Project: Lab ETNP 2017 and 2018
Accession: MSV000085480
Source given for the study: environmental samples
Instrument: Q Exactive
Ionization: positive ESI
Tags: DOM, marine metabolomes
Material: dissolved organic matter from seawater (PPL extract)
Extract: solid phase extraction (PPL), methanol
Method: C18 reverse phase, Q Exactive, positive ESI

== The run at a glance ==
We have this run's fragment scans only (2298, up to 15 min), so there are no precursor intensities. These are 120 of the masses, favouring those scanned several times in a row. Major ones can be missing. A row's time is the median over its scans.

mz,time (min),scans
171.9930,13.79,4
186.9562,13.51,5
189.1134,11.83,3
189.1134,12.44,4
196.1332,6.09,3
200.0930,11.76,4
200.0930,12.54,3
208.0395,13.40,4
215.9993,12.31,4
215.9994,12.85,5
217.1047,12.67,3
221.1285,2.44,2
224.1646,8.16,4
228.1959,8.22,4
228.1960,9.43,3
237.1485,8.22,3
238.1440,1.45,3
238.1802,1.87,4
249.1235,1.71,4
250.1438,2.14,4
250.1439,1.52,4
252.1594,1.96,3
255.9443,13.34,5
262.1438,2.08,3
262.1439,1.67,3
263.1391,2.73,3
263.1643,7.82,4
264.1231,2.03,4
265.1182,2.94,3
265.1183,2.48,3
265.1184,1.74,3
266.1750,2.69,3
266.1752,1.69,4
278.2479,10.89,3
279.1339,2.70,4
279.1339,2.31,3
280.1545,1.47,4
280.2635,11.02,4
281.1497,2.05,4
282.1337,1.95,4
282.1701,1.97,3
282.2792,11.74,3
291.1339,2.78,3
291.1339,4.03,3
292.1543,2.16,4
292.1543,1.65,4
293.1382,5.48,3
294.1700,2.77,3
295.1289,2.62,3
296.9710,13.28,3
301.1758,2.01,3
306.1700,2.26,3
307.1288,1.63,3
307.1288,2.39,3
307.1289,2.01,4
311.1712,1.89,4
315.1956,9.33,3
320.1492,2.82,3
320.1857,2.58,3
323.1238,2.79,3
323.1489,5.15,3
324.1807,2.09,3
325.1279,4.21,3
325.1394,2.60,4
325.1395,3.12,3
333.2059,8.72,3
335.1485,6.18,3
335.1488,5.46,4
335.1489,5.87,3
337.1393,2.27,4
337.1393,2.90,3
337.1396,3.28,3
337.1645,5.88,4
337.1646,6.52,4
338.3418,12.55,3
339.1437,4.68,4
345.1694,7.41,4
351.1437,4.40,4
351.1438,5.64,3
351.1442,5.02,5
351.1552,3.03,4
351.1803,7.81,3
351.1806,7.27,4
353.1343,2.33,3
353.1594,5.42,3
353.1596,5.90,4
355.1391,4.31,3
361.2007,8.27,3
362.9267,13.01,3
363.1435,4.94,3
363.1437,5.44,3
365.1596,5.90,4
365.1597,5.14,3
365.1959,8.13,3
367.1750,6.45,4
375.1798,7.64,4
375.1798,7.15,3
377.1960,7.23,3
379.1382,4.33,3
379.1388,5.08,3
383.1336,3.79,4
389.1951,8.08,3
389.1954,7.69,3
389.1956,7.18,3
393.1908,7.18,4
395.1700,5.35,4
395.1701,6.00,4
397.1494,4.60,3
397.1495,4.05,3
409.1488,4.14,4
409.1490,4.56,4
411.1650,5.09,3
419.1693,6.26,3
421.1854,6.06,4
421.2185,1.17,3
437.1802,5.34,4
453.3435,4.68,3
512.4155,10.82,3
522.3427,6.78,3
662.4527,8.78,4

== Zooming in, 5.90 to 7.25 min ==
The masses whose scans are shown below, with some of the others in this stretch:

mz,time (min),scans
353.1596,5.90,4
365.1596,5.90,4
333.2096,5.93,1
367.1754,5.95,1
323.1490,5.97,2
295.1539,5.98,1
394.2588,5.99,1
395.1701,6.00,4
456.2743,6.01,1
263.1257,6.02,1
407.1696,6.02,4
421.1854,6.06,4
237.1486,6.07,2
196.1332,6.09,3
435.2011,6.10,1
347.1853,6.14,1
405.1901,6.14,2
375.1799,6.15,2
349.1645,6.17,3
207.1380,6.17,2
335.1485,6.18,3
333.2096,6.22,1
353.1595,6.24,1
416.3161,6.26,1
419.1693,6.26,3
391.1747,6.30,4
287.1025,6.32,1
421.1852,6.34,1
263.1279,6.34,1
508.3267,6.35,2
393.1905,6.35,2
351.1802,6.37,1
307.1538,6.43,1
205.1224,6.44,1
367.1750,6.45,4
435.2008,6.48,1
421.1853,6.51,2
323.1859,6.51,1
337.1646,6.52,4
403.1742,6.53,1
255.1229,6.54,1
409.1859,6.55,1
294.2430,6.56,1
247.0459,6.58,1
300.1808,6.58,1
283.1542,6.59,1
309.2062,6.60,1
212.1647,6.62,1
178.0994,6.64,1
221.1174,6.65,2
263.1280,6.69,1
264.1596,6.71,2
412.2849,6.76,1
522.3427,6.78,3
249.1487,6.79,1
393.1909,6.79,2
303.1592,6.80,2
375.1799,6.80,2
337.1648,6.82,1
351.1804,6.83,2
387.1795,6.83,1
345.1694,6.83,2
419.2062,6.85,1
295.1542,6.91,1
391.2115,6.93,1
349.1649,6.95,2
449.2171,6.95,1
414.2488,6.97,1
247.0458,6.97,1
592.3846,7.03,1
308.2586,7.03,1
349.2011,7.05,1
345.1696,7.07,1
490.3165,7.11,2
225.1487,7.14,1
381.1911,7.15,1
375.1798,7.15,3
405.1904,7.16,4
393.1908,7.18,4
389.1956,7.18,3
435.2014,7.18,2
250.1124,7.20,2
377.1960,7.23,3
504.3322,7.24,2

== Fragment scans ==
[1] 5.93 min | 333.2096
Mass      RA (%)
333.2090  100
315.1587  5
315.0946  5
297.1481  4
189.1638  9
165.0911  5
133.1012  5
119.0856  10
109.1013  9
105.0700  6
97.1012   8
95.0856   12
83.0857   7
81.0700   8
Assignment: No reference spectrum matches. Tentative formulas, best first: C17H33O4S+, score 0.55. Top candidate: [M+H]+ of C17H32O4S. Under C17H33O4S+: assigned product ions: 189.1638 C14H21+, 165.0911 C10H13O2+, 133.1012 C10H13+, 119.0856 C9H11+, 109.1013 C8H13+, 105.0700 C8H9+, 97.1012 C7H13+, 95.0856 C7H11+, 83.0857 C6H11+, 81.0700 C6H9+.

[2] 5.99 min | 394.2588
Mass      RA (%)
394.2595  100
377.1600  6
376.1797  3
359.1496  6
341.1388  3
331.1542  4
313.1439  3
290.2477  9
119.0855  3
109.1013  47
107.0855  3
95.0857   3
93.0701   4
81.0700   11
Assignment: Tentative composition C22H36NO5+. (p = 0.52).
Annotated peaks:
- 81.0700 C6H9+
- 93.0701 C7H9+
- 95.0857 C7H11+
- 107.0855 C8H11+
- 109.1013 C8H13+
- 119.0855 C9H11+
- 290.2477 C19H32NO+
- 394.2595 C22H36NO5+ precursor

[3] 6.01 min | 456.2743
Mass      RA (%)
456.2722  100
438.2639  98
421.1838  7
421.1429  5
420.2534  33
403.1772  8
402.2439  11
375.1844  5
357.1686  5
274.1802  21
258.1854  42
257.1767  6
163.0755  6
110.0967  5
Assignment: C27H38NO5+; most likely C27H37NO5 as [M+H]+. No structure assigned. (p = 0.70).
Annotated peaks:
- 110.0967 C7H12N+
- 163.0755 C10H11O2+
- 258.1854 C17H24NO+
- 274.1802 C17H24NO2+
- 402.2439 C27H32NO2+ (loss of 3 H2O)
- 420.2534 C27H34NO3+ (loss of 2 H2O)
- 438.2639 C27H36NO4+ (loss of H2O)
- 456.2722 C27H38NO5+ precursor

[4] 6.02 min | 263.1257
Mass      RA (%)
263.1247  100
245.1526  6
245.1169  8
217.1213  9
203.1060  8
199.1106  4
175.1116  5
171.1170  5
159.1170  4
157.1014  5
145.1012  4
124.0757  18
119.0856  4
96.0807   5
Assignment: Tentative composition C13H20NaO4+. This ion alone may not settle the call. (p = 0.70).
Annotated peaks:
- 119.0856 C9H11+
- 145.1012 C11H13+
- 157.1014 C12H13+
- 159.1170 C12H15+
- 171.1170 C13H15+
- 175.1116 C12H15O+
- 203.1060 C13H15O2+
- 263.1247 C13H20NaO4+ precursor

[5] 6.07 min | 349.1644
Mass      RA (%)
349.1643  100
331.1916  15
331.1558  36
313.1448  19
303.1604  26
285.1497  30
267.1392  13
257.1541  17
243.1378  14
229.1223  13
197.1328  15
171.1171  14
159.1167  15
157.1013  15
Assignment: C19H25O6+; most likely C19H24O6 as [M+H]+. No structure assigned. (p = 0.86).
Annotated peaks:
- 157.1013 C12H13+
- 159.1167 C12H15+
- 171.1171 C13H15+
- 197.1328 C15H17+
- 229.1223 C15H17O2+
- 243.1378 C16H19O2+
- 257.1541 C17H21O2+ (loss of C2H4O4)
- 285.1497 C18H21O3+ (loss of CH2O2 + H2O)
- 349.1643 C19H25O6+ precursor

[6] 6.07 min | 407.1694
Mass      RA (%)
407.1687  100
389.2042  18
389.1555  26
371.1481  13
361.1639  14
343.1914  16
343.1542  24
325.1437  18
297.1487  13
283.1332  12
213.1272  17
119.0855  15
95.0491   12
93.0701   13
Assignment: C21H27O8+; most likely C21H26O8 as [M+H]+. No structure assigned. (p = 0.84).
Annotated peaks:
- 93.0701 C7H9+
- 95.0491 C6H7O+
- 119.0855 C9H11+
- 213.1272 C15H17O+
- 283.1332 C18H19O3+
- 297.1487 C19H21O3+
- 325.1437 C20H21O4+
- 343.1542 C20H23O5+ (loss of CH2O2 + H2O)
- 361.1639 C20H25O6+ (loss of CH2O2)
- 371.1481 C21H23O6+ (loss of 2 H2O)
- 407.1687 C21H27O8+ precursor

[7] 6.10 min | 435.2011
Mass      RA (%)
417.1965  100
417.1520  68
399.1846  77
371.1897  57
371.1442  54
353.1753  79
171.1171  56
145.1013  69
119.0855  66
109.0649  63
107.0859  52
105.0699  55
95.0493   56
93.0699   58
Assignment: Tentative composition C23H31O8+. (p = 0.78).
Annotated peaks:
- 93.0699 C7H9+
- 95.0493 C6H7O+
- 105.0699 C8H9+
- 107.0859 C8H11+
- 109.0649 C7H9O+
- 119.0855 C9H11+
- 145.1013 C11H13+
- 171.1171 C13H15+
- 353.1753 C22H25O4+

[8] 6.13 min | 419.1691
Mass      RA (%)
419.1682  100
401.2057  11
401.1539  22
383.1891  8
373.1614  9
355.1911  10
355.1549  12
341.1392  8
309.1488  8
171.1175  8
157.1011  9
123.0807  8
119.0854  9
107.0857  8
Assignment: Tentative composition C22H27O8+. A better scan would help confirm this. (p = 0.84).
Annotated peaks:
- 107.0857 C8H11+
- 119.0854 C9H11+
- 123.0807 C8H11O+
- 157.1011 C12H13+
- 171.1175 C13H15+
- 309.1488 C20H21O3+
- 341.1392 C20H21O5+ (loss of C2H6O3)
- 355.1549 C21H23O5+ (loss of CH2O2 + H2O)
- 419.1682 C22H27O8+ precursor

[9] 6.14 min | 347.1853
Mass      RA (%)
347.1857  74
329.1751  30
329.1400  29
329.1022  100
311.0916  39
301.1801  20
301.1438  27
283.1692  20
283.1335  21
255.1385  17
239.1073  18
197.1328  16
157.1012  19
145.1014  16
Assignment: The ion is C20H27O5+. (p = 0.97).
Annotated peaks:
- 145.1014 C11H13+
- 157.1012 C12H13+
- 197.1328 C15H17+
- 255.1385 C17H19O2+ (loss of C3H8O3)
- 283.1335 C18H19O3+
- 283.1692 C19H23O2+ (loss of CH2O2 + H2O)
- 301.1438 C18H21O4+ (loss of C2H6O)
- 301.1801 C19H25O3+ (loss of CH2O2)
- 329.1751 C20H25O4+ (loss of H2O)
- 347.1857 C20H27O5+ precursor

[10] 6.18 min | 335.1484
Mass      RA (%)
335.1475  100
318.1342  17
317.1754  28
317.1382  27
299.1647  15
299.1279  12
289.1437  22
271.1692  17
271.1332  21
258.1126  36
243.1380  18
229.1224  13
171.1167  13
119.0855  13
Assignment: Tentative composition C18H23O6+. (p = 0.84).
Annotated peaks:
- 119.0855 C9H11+
- 171.1167 C13H15+
- 229.1224 C15H17O2+
- 243.1380 C16H19O2+ (loss of C2H4O4)
- 271.1332 C17H19O3+ (loss of CH2O2 + H2O)
- 289.1437 C17H21O4+ (loss of CH2O2)
- 299.1279 C18H19O4+ (loss of 2 H2O)
- 317.1382 C18H21O5+ (loss of H2O)
- 335.1475 C18H23O6+ precursor

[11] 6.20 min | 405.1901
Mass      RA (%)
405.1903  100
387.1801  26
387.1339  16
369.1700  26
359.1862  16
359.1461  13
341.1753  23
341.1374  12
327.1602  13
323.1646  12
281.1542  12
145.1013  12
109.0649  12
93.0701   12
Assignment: C22H29O7+; most likely C22H28O7 as [M+H]+. No structure assigned. (p = 0.82).
Annotated peaks:
- 93.0701 C7H9+
- 109.0649 C7H9O+
- 145.1013 C11H13+
- 281.1542 C19H21O2+
- 323.1646 C21H23O3+
- 327.1602 C20H23O4+ (loss of C2H6O3)
- 341.1753 C21H25O4+ (loss of CH2O2 + H2O)
- 359.1862 C21H27O5+ (loss of CH2O2)
- 369.1700 C22H25O5+ (loss of 2 H2O)
- 387.1801 C22H27O6+ (loss of H2O)
- 405.1903 C22H29O7+ precursor

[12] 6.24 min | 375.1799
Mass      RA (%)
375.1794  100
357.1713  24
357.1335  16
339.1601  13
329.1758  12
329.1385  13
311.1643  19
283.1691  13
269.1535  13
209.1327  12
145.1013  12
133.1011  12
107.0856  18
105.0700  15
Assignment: C21H27O6+; most likely C21H26O6 as [M+H]+. No structure assigned. (p = 0.71).
Annotated peaks:
- 105.0700 C8H9+
- 107.0856 C8H11+
- 133.1011 C10H13+
- 145.1013 C11H13+
- 209.1327 C16H17+
- 269.1535 C18H21O2+
- 283.1691 C19H23O2+ (loss of C2H4O4)
- 311.1643 C20H23O3+ (loss of CH2O2 + H2O)
- 329.1385 C19H21O5+ (loss of C2H6O)
- 329.1758 C20H25O4+ (loss of CH2O2)
- 339.1601 C21H23O4+ (loss of 2 H2O)
- 375.1794 C21H27O6+ precursor

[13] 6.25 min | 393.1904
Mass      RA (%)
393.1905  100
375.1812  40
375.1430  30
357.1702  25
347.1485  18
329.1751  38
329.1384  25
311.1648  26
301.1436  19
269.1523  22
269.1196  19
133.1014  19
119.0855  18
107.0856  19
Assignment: C21H29O7+; most likely C21H28O7 as [M+H]+. No structure assigned. (p = 0.87). Class: Prenol lipids.
Annotated peaks:
- 107.0856 C8H11+
- 119.0855 C9H11+
- 133.1014 C10H13+
- 301.1436 C18H21O4+ (loss of C3H8O3)
- 311.1648 C20H23O3+
- 329.1384 C19H21O5+
- 329.1751 C20H25O4+ (loss of CH2O2 + H2O)
- 347.1485 C19H23O6+ (loss of C2H6O)
- 357.1702 C21H25O5+ (loss of 2 H2O)
- 375.1812 C21H27O6+ (loss of H2O)
- 393.1905 C21H29O7+ precursor

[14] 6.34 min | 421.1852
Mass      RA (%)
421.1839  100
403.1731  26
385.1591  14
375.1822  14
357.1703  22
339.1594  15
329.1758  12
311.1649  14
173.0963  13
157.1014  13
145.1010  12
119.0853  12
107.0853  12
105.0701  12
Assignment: C22H29O8+; most likely C22H28O8 as [M+H]+. No structure assigned. (p = 0.86).
Structure candidates for C22H28O8 [M+H]+, most likely first:
- CC1CC12C(=O)C1=C(C(=O)C2O)C2(C)CCCC(C)(CC(=O)O)C2C(O)C1OC=O, p=10%
- not listed, p=90%
Annotated peaks:
- 105.0701 C8H9+
- 107.0853 C8H11+
- 119.0853 C9H11+
- 145.1010 C11H13+
- 157.1014 C12H13+
- 173.0963 C12H13O+
- 311.1649 C20H23O3+
- 329.1758 C20H25O4+ (loss of C2H4O4)
- 339.1594 C21H23O4+
- 357.1703 C21H25O5+ (loss of CH2O2 + H2O)
- 421.1839 C22H29O8+ precursor

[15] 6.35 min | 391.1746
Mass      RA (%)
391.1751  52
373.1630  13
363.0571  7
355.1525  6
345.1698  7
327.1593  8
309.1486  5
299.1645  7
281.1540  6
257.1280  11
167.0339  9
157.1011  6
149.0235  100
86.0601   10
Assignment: C21H27O7+; most likely C21H26O7 as [M+H]+. No structure assigned. (p = 0.81).
Annotated peaks:
- 149.0235 C8H5O3+
- 157.1011 C12H13+
- 167.0339 C8H7O4+
- 281.1540 C19H21O2+
- 299.1645 C19H23O3+ (loss of C2H4O4)
- 309.1486 C20H21O3+
- 327.1593 C20H23O4+ (loss of CH2O2 + H2O)
- 345.1698 C20H25O5+ (loss of CH2O2)
- 391.1751 C21H27O7+ precursor

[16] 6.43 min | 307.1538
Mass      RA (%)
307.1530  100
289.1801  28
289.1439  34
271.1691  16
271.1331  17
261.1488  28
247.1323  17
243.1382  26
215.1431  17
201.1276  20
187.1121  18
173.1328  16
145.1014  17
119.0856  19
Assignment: C17H23O5+; most likely C17H22O5 as [M+H]+. No structure assigned. (p = 0.78).
Annotated peaks:
- 119.0856 C9H11+
- 145.1014 C11H13+
- 173.1328 C13H17+
- 187.1121 C13H15O+
- 201.1276 C14H17O+
- 215.1431 C15H19O+ (loss of C2H4O4)
- 243.1382 C16H19O2+ (loss of CH2O2 + H2O)
- 247.1323 C15H19O3+ (loss of C2H4O2)
- 261.1488 C16H21O3+ (loss of CH2O2)
- 271.1331 C17H19O3+ (loss of 2 H2O)
- 289.1439 C17H21O4+ (loss of H2O)
- 307.1530 C17H23O5+ precursor

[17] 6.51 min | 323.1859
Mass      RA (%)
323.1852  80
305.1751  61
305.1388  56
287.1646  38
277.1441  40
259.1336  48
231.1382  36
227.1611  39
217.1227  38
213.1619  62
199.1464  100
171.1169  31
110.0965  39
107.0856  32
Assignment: C18H27O5+; most likely C18H26O5 as [M+H]+. No structure assigned. (p = 0.71).
Annotated peaks:
- 107.0856 C8H11+
- 171.1169 C13H15+
- 217.1227 C14H17O2+
- 231.1382 C15H19O2+ (loss of C3H8O3)
- 259.1336 C16H19O3+
- 277.1441 C16H21O4+ (loss of C2H6O)
- 287.1646 C18H23O3+ (loss of 2 H2O)
- 305.1751 C18H25O4+ (loss of H2O)
- 323.1852 C18H27O5+ precursor

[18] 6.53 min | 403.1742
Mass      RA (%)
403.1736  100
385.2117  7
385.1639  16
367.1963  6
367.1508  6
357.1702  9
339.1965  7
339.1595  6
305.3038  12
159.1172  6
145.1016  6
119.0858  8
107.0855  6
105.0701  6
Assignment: C22H27O7+; most likely C22H26O7 as [M+H]+. No structure assigned. A better scan would help confirm this. (p = 0.70).
Annotated peaks:
- 105.0701 C8H9+
- 107.0855 C8H11+
- 119.0858 C9H11+
- 145.1016 C11H13+
- 159.1172 C12H15+
- 339.1595 C21H23O4+ (loss of CH2O2 + H2O)
- 357.1702 C21H25O5+ (loss of CH2O2)
- 385.1639 C22H25O6+ (loss of H2O)
- 403.1736 C22H27O7+ precursor

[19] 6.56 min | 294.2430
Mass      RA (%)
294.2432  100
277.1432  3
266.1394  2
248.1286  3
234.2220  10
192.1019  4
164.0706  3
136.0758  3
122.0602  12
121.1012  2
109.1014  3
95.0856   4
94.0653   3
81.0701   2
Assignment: The ion is C18H32NO2+. (p = 0.97).
Annotated peaks:
- 81.0701 C6H9+
- 94.0653 C6H8N+
- 95.0856 C7H11+
- 109.1014 C8H13+
- 121.1012 C9H13+
- 122.0602 C7H8NO+
- 136.0758 C8H10NO+
- 234.2220 C16H28N+ (loss of C2H4O2)
- 294.2432 C18H32NO2+ precursor

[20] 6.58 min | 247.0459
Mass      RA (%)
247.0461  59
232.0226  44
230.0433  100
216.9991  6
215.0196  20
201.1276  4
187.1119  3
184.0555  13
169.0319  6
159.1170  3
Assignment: C10H15O3S2+; most likely C10H14O3S2 as [M+H]+. No structure assigned. (p = 0.93).
Annotated peaks:
- 169.0319 C8H9O2S+ (loss of C2H6OS)
- 184.0555 C9H12O2S+•
- 215.0196 C9H11O2S2+ (loss of CH4O)
- 216.9991 C8H9O3S2+ (loss of C2H6)
- 230.0433 C10H14O2S2+•
- 232.0226 C9H12O3S2+•
- 247.0461 C10H15O3S2+ precursor

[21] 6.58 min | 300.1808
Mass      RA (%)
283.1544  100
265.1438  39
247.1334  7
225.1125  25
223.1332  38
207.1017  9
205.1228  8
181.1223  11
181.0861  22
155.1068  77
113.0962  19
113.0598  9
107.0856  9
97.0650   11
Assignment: C15H26NO5+; most likely C15H22O5 as [M+NH4]+. No structure assigned. (p = 0.99).
Annotated peaks:
- 97.0650 C6H9O+
- 107.0856 C8H11+
- 113.0598 C6H9O2+
- 113.0962 C7H13O+
- 155.1068 C9H15O2+
- 181.0861 C10H13O3+
- 181.1223 C11H17O2+
- 205.1228 C13H17O2+
- 207.1017 C12H15O3+
- 223.1332 C13H19O3+ (loss of C2H7NO2)
- 225.1125 C12H17O4+ (loss of C3H9NO)
- 247.1334 C15H19O3+ (loss of 2 H2O + NH3)
- 265.1438 C15H21O4+ (loss of H2O + NH3)
- 283.1544 C15H23O5+ (loss of NH3)

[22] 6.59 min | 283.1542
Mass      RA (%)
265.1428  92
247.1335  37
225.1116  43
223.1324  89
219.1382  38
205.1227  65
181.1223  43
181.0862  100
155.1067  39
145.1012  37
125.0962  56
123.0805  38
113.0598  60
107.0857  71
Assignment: Appears at about the same time as scan 21, and together they fit one molecule, C15H22O5, as [M+NH4]+ there and [M+H]+ here. The ion is then C15H23O5+.
Annotated peaks:
- 107.0857 C8H11+
- 113.0598 C6H9O2+
- 123.0805 C8H11O+
- 125.0962 C8H13O+
- 145.1012 C11H13+
- 155.1067 C9H15O2+
- 181.0862 C10H13O3+
- 181.1223 C11H17O2+
- 205.1227 C13H17O2+ (loss of C2H6O3)
- 219.1382 C14H19O2+ (loss of CH2O2 + H2O)
- 223.1324 C13H19O3+ (loss of C2H4O2)
- 225.1116 C12H17O4+ (loss of C3H6O)
- 247.1335 C15H19O3+ (loss of 2 H2O)
- 265.1428 C15H21O4+ (loss of H2O)

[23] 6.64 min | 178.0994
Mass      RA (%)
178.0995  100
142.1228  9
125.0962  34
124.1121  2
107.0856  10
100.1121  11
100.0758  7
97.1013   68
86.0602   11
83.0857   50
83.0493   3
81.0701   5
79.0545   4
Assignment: Tentatively 8-chlorooctanamide, NC(=O)CCCCCCCCl (C8H16ClNO, [M+H]+). (p = 0.64).
Structure candidates for C8H16ClNO [M+H]+, most likely first:
- 8-chlorooctanamide, NC(=O)CCCCCCCCl, p=64%
- not listed, p=36%
Annotated peaks:
- 79.0545 C6H7+
- 81.0701 C6H9+
- 83.0857 C6H11+ (loss of C2H6ClNO)
- 86.0602 C4H8NO+ (loss of C4H9Cl)
- 97.1013 C7H13+ (loss of CH4ClNO)
- 100.0758 C5H10NO+ (loss of C3H7Cl)
- 100.1121 C6H14N+ (loss of C2H3ClO)
- 142.1228 C8H16NO+ (loss of HCl)
- 178.0995 C8H17ClNO+ precursor

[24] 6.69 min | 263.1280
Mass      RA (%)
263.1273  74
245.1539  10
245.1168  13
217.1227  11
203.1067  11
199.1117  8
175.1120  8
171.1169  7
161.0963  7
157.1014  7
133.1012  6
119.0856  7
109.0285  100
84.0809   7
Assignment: The ion is C15H19O4+. (p = 1.00).
Annotated peaks:
- 109.0285 C6H5O2+
- 119.0856 C9H11+
- 133.1012 C10H13+
- 157.1014 C12H13+
- 161.0963 C11H13O+
- 171.1169 C13H15+ (loss of C2H4O4)
- 175.1120 C12H15O+ (loss of C3H4O3)
- 199.1117 C14H15O+ (loss of CH2O2 + H2O)
- 203.1067 C13H15O2+ (loss of C2H4O2)
- 217.1227 C14H17O2+ (loss of CH2O2)
- 245.1168 C15H17O3+ (loss of H2O)
- 263.1273 C15H19O4+ precursor

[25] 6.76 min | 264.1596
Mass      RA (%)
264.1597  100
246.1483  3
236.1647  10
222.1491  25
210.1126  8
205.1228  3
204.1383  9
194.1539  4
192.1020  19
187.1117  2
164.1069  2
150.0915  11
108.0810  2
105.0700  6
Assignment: The ion is C15H22NO3+. (p = 1.00).
Annotated peaks:
- 105.0700 C8H9+
- 108.0810 C7H10N+
- 150.0915 C9H12NO+
- 164.1069 C10H14NO+
- 187.1117 C13H15O+ (loss of C2H7NO2)
- 192.1020 C11H14NO2+ (loss of C4H8O)
- 194.1539 C12H20NO+ (loss of C3H2O2)
- 204.1383 C13H18NO+ (loss of C2H4O2)
- 205.1228 C13H17O2+ (loss of C2H5NO)
- 210.1126 C11H16NO3+ (loss of C4H6)
- 222.1491 C13H20NO2+ (loss of C2H2O)
- 236.1647 C14H22NO2+ (loss of CO)
- 246.1483 C15H20NO2+ (loss of H2O)
- 264.1597 C15H22NO3+ precursor

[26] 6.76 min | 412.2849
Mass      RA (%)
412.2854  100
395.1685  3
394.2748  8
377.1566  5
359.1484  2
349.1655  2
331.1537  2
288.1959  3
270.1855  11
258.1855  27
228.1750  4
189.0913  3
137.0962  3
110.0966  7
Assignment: The ion is C26H38NO3+. (p = 0.97).
Annotated peaks:
- 110.0966 C7H12N+
- 137.0962 C9H13O+
- 189.0913 C12H13O2+
- 228.1750 C16H22N+
- 258.1855 C17H24NO+
- 270.1855 C18H24NO+
- 288.1959 C18H26NO2+
- 394.2748 C26H36NO2+ (loss of H2O)
- 412.2854 C26H38NO3+ precursor

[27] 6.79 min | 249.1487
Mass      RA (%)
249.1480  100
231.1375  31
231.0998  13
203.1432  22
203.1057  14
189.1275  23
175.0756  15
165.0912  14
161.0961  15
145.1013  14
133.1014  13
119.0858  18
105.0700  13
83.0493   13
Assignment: C15H21O3+; most likely C15H20O3 as [M+H]+. No structure assigned. (p = 0.81).
Annotated peaks:
- 83.0493 C5H7O+
- 105.0700 C8H9+
- 119.0858 C9H11+
- 133.1014 C10H13+
- 145.1013 C11H13+
- 161.0961 C11H13O+ (loss of C4H8O2)
- 165.0912 C10H13O2+ (loss of C5H8O)
- 175.0756 C11H11O2+ (loss of C4H10O)
- 189.1275 C13H17O+ (loss of C2H4O2)
- 203.1432 C14H19O+ (loss of CH2O2)
- 231.1375 C15H19O2+ (loss of H2O)
- 249.1480 C15H21O3+ precursor

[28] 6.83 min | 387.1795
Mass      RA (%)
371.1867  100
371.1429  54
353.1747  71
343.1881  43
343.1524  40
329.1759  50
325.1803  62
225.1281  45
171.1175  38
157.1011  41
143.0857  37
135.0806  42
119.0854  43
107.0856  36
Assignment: The ion is C22H27O6+. A better scan would help confirm this. (p = 0.95).
Annotated peaks:
- 107.0856 C8H11+
- 119.0854 C9H11+
- 135.0806 C9H11O+
- 143.0857 C11H11+
- 157.1011 C12H13+
- 171.1175 C13H15+
- 225.1281 C16H17O+
- 325.1803 C21H25O3+ (loss of CH2O3)
- 329.1759 C20H25O4+ (loss of C2H2O2)

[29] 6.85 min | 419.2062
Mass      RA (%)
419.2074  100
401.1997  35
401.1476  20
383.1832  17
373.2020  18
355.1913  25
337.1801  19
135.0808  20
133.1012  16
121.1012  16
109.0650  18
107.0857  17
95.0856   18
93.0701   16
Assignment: Tentative composition C23H31O7+. (p = 0.84).
Annotated peaks:
- 93.0701 C7H9+
- 95.0856 C7H11+
- 107.0857 C8H11+
- 109.0650 C7H9O+
- 121.1012 C9H13+
- 133.1012 C10H13+
- 135.0808 C9H11O+
- 337.1801 C22H25O3+
- 355.1913 C22H27O4+ (loss of CH2O2 + H2O)
- 373.2020 C22H29O5+ (loss of CH2O2)
- 419.2074 C23H31O7+ precursor

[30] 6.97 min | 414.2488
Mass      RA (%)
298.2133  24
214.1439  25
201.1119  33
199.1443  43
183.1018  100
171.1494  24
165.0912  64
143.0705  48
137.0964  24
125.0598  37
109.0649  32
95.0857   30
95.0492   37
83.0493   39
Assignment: C21H36NO7+; most likely C21H35NO7 as [M+H]+. No structure assigned. (p = 0.88).
Annotated peaks:
- 83.0493 C5H7O+
- 95.0492 C6H7O+
- 95.0857 C7H11+
- 109.0649 C7H9O+
- 125.0598 C7H9O2+
- 137.0964 C9H13O+
- 143.0705 C7H11O3+
- 165.0912 C10H13O2+
- 183.1018 C10H15O3+
- 201.1119 C10H17O4+
- 214.1439 C11H20NO3+

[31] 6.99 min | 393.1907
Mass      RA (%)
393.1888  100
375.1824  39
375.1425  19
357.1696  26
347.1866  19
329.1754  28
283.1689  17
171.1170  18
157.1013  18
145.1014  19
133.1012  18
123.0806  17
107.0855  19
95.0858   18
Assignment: C21H29O7+; most likely C21H28O7 as [M+H]+. No structure assigned. (p = 0.87).
Annotated peaks:
- 95.0858 C7H11+
- 107.0855 C8H11+
- 123.0806 C8H11O+
- 133.1012 C10H13+
- 145.1014 C11H13+
- 157.1013 C12H13+
- 171.1170 C13H15+
- 283.1689 C19H23O2+
- 329.1754 C20H25O4+ (loss of CH2O2 + H2O)
- 347.1866 C20H27O5+ (loss of CH2O2)
- 357.1696 C21H25O5+ (loss of 2 H2O)
- 393.1888 C21H29O7+ precursor

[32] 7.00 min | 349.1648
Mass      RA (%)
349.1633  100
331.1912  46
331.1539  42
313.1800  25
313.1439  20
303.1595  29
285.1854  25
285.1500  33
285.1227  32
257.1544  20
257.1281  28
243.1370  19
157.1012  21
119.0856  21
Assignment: C19H25O6+; most likely C19H24O6 as [M+H]+. No structure assigned. (p = 0.79).
Annotated peaks:
- 119.0856 C9H11+
- 157.1012 C12H13+
- 257.1544 C17H21O2+ (loss of C2H4O4)
- 303.1595 C18H23O4+ (loss of CH2O2)
- 313.1439 C19H21O4+ (loss of 2 H2O)
- 331.1539 C19H23O5+ (loss of H2O)
- 349.1633 C19H25O6+ precursor

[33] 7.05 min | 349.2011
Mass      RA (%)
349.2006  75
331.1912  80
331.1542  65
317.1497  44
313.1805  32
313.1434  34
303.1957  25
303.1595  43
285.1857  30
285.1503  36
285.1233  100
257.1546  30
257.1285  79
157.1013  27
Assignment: C20H29O5+; most likely C20H28O5 as [M+H]+. No structure assigned. (p = 0.86).
Annotated peaks:
- 157.1013 C12H13+
- 257.1546 C17H21O2+ (loss of C3H8O3)
- 285.1857 C19H25O2+ (loss of CH2O2 + H2O)
- 303.1595 C18H23O4+ (loss of C2H6O)
- 303.1957 C19H27O3+ (loss of CH2O2)
- 313.1805 C20H25O3+ (loss of 2 H2O)
- 331.1912 C20H27O4+ (loss of H2O)
- 349.2006 C20H29O5+ precursor

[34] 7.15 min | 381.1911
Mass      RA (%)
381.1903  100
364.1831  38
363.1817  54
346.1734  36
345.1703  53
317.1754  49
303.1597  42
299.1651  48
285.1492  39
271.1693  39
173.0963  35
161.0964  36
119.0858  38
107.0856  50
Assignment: C20H29O7+; most likely C20H28O7 as [M+H]+. No structure assigned. (p = 0.96).
Annotated peaks:
- 107.0856 C8H11+
- 119.0858 C9H11+
- 161.0964 C11H13O+
- 173.0963 C12H13O+
- 271.1693 C18H23O2+
- 285.1492 C18H21O3+
- 299.1651 C19H23O3+
- 303.1597 C18H23O4+ (loss of C2H6O3)
- 317.1754 C19H25O4+ (loss of CH2O2 + H2O)
- 345.1703 C20H25O5+ (loss of 2 H2O)
- 381.1903 C20H29O7+ precursor

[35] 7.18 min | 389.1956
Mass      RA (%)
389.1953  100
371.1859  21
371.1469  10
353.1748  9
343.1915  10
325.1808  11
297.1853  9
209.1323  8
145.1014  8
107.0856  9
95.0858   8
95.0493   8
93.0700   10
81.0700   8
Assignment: C22H29O6+; most likely C22H28O6 as [M+H]+. No structure assigned. (p = 0.84).
Structure candidates for C22H28O6 [M+H]+, most likely first:
- Quassin, COC1=CC(C)C2CC3OC(=O)CC4C(C)=C(OC)C(=O)C(C2(C)C1=O)C34C, p=45%
- COC1=CC(C)C2CC3OC(=O)C=C4C(C)C5OCOC5C(C43C)C2(C)C1=O, p=10%
- CC(C)C1(C)CC2OC23C2(C)CCC4=C(COC4=O)C2CC2OC23C1(O)C=O, p=9%
- not listed, p=36%
Annotated peaks:
- 81.0700 C6H9+
- 93.0700 C7H9+
- 95.0493 C6H7O+
- 95.0858 C7H11+
- 107.0856 C8H11+
- 145.1014 C11H13+
- 209.1323 C16H17+
- 297.1853 C20H25O2+ (loss of C2H4O4)
- 325.1808 C21H25O3+ (loss of CH2O2 + H2O)
- 343.1915 C21H27O4+ (loss of CH2O2)
- 353.1748 C22H25O4+ (loss of 2 H2O)
- 371.1859 C22H27O5+ (loss of H2O)
- 389.1953 C22H29O6+ precursor

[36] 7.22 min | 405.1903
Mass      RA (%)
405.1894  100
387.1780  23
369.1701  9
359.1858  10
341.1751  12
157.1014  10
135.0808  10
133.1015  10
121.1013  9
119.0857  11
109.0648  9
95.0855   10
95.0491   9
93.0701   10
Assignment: C22H29O7+; most likely C22H28O7 as [M+H]+. No structure assigned. (p = 0.71).
Annotated peaks:
- 93.0701 C7H9+
- 95.0491 C6H7O+
- 95.0855 C7H11+
- 109.0648 C7H9O+
- 119.0857 C9H11+
- 121.1013 C9H13+
- 133.1015 C10H13+
- 135.0808 C9H11O+
- 157.1014 C12H13+
- 341.1751 C21H25O4+ (loss of CH2O2 + H2O)
- 359.1858 C21H27O5+ (loss of CH2O2)
- 369.1701 C22H25O5+ (loss of 2 H2O)
- 405.1894 C22H29O7+ precursor

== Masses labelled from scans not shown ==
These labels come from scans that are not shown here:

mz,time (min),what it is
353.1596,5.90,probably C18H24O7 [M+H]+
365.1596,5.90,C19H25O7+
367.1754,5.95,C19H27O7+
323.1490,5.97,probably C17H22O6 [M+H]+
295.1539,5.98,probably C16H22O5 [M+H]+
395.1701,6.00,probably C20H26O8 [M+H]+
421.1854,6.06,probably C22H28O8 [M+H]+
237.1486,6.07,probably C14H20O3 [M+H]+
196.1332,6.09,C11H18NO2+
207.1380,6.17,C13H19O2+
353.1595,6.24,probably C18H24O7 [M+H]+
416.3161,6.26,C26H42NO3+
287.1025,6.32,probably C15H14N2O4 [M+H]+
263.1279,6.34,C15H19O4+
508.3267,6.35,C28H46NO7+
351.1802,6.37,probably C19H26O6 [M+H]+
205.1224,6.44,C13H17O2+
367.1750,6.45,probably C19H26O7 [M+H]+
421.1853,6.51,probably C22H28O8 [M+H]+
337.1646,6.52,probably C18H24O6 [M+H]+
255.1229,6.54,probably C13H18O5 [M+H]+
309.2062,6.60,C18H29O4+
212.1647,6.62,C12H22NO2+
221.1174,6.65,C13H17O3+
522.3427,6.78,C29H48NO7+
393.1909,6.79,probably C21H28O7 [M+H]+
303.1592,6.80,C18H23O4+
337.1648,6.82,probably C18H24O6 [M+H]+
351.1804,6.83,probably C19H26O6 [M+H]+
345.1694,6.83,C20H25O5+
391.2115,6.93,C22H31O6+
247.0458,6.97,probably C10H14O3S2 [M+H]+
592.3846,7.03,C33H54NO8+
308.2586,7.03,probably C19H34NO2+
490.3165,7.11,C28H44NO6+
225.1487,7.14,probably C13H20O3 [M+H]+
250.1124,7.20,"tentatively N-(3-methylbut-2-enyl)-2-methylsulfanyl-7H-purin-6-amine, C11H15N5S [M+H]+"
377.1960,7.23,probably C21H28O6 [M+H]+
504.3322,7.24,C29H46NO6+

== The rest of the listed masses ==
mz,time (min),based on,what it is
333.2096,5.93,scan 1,unknown
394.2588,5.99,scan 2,tentatively C22H36NO5+
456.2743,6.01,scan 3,probably C27H37NO5 [M+H]+
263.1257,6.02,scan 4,tentatively C13H20NaO4+
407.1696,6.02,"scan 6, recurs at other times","probably C21H26O8 [M+H]+ (perhaps background, or a peak's tail)"
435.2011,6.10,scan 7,tentatively C23H31O8+
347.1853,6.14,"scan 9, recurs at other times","C20H27O5+ (perhaps background, or a peak's tail)"
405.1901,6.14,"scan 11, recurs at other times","probably C22H28O7 [M+H]+ (perhaps background, or a peak's tail)"
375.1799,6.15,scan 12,probably C21H26O6 [M+H]+
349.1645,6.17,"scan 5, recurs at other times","probably C19H24O6 [M+H]+ (perhaps background, or a peak's tail)"
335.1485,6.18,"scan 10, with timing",probably [M+H-H2O]+ of the molecule that gives 353.1595 (C18H24O7)
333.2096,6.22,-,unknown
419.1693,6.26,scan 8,tentatively C22H27O8+
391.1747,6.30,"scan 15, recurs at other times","probably C21H26O7 [M+H]+ (perhaps background, or a peak's tail)"
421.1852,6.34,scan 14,probably C22H28O8 [M+H]+
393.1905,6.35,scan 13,probably C21H28O7 [M+H]+
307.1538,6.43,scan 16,probably C17H22O5 [M+H]+
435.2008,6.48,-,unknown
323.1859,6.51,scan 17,probably C18H26O5 [M+H]+
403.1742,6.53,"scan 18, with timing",probably [M+H-H2O]+ of the molecule that gives 421.1853 (C22H28O8)
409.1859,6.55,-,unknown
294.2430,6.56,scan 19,C18H32NO2+
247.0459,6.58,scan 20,probably C10H14O3S2 [M+H]+
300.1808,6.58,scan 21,probably C15H22O5 [M+NH4]+
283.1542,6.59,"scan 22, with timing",probably [M+H]+ of the molecule that gives 300.1808 (C15H22O5)
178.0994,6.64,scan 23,"tentatively 8-chlorooctanamide, C8H16ClNO [M+H]+"
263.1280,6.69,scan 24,C15H19O4+
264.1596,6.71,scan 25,C15H22NO3+
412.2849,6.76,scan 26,C26H38NO3+
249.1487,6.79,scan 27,probably C15H20O3 [M+H]+
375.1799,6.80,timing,probably [M+H-H2O]+ of the molecule that gives 393.1909 (C21H28O7)
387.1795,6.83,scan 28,probably C22H27O6+
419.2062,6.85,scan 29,tentatively C23H31O7+
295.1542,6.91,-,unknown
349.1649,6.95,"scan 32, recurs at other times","probably C19H24O6 [M+H]+ (perhaps background, or a peak's tail)"
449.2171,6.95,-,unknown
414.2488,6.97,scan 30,probably C21H35NO7 [M+H]+
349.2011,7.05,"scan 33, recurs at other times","probably C20H28O5 [M+H]+ (perhaps background, or a peak's tail)"
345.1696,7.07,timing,probably [M+H-2H2O]+ of the molecule that gives 381.1911 (C20H28O7)
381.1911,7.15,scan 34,probably C20H28O7 [M+H]+
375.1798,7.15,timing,probably [M+H-H2O]+ of the molecule that gives 393.1908 (C21H28O7)
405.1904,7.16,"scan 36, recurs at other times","probably C22H28O7 [M+H]+ (perhaps background, or a peak's tail)"
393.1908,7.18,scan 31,probably C21H28O7 [M+H]+
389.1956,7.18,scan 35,probably C22H28O6 [M+H]+
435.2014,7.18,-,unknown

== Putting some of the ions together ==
- At 6.24 min, 2 masses probably come from one molecule, C18H24O7: 353.1595 [M+H]+ and 335.1485 [M+H-H2O]+.
- At 6.51 min, 2 masses probably come from one molecule, C22H28O8: 421.1853 [M+H]+ and 403.1742 [M+H-H2O]+.
- At 6.58 min, 2 masses probably come from one molecule, C15H22O5: 300.1808 [M+NH4]+ and 283.1542 [M+H]+.
- At 6.79 min, 2 masses probably come from one molecule, C21H28O7: 393.1909 [M+H]+ and 375.1799 [M+H-H2O]+.
- At 7.15 min, 2 masses probably come from one molecule, C20H28O7: 381.1911 [M+H]+ and 345.1696 [M+H-2H2O]+.
- At 7.18 min, 2 masses probably come from one molecule, C21H28O7: 393.1908 [M+H]+ and 375.1798 [M+H-H2O]+.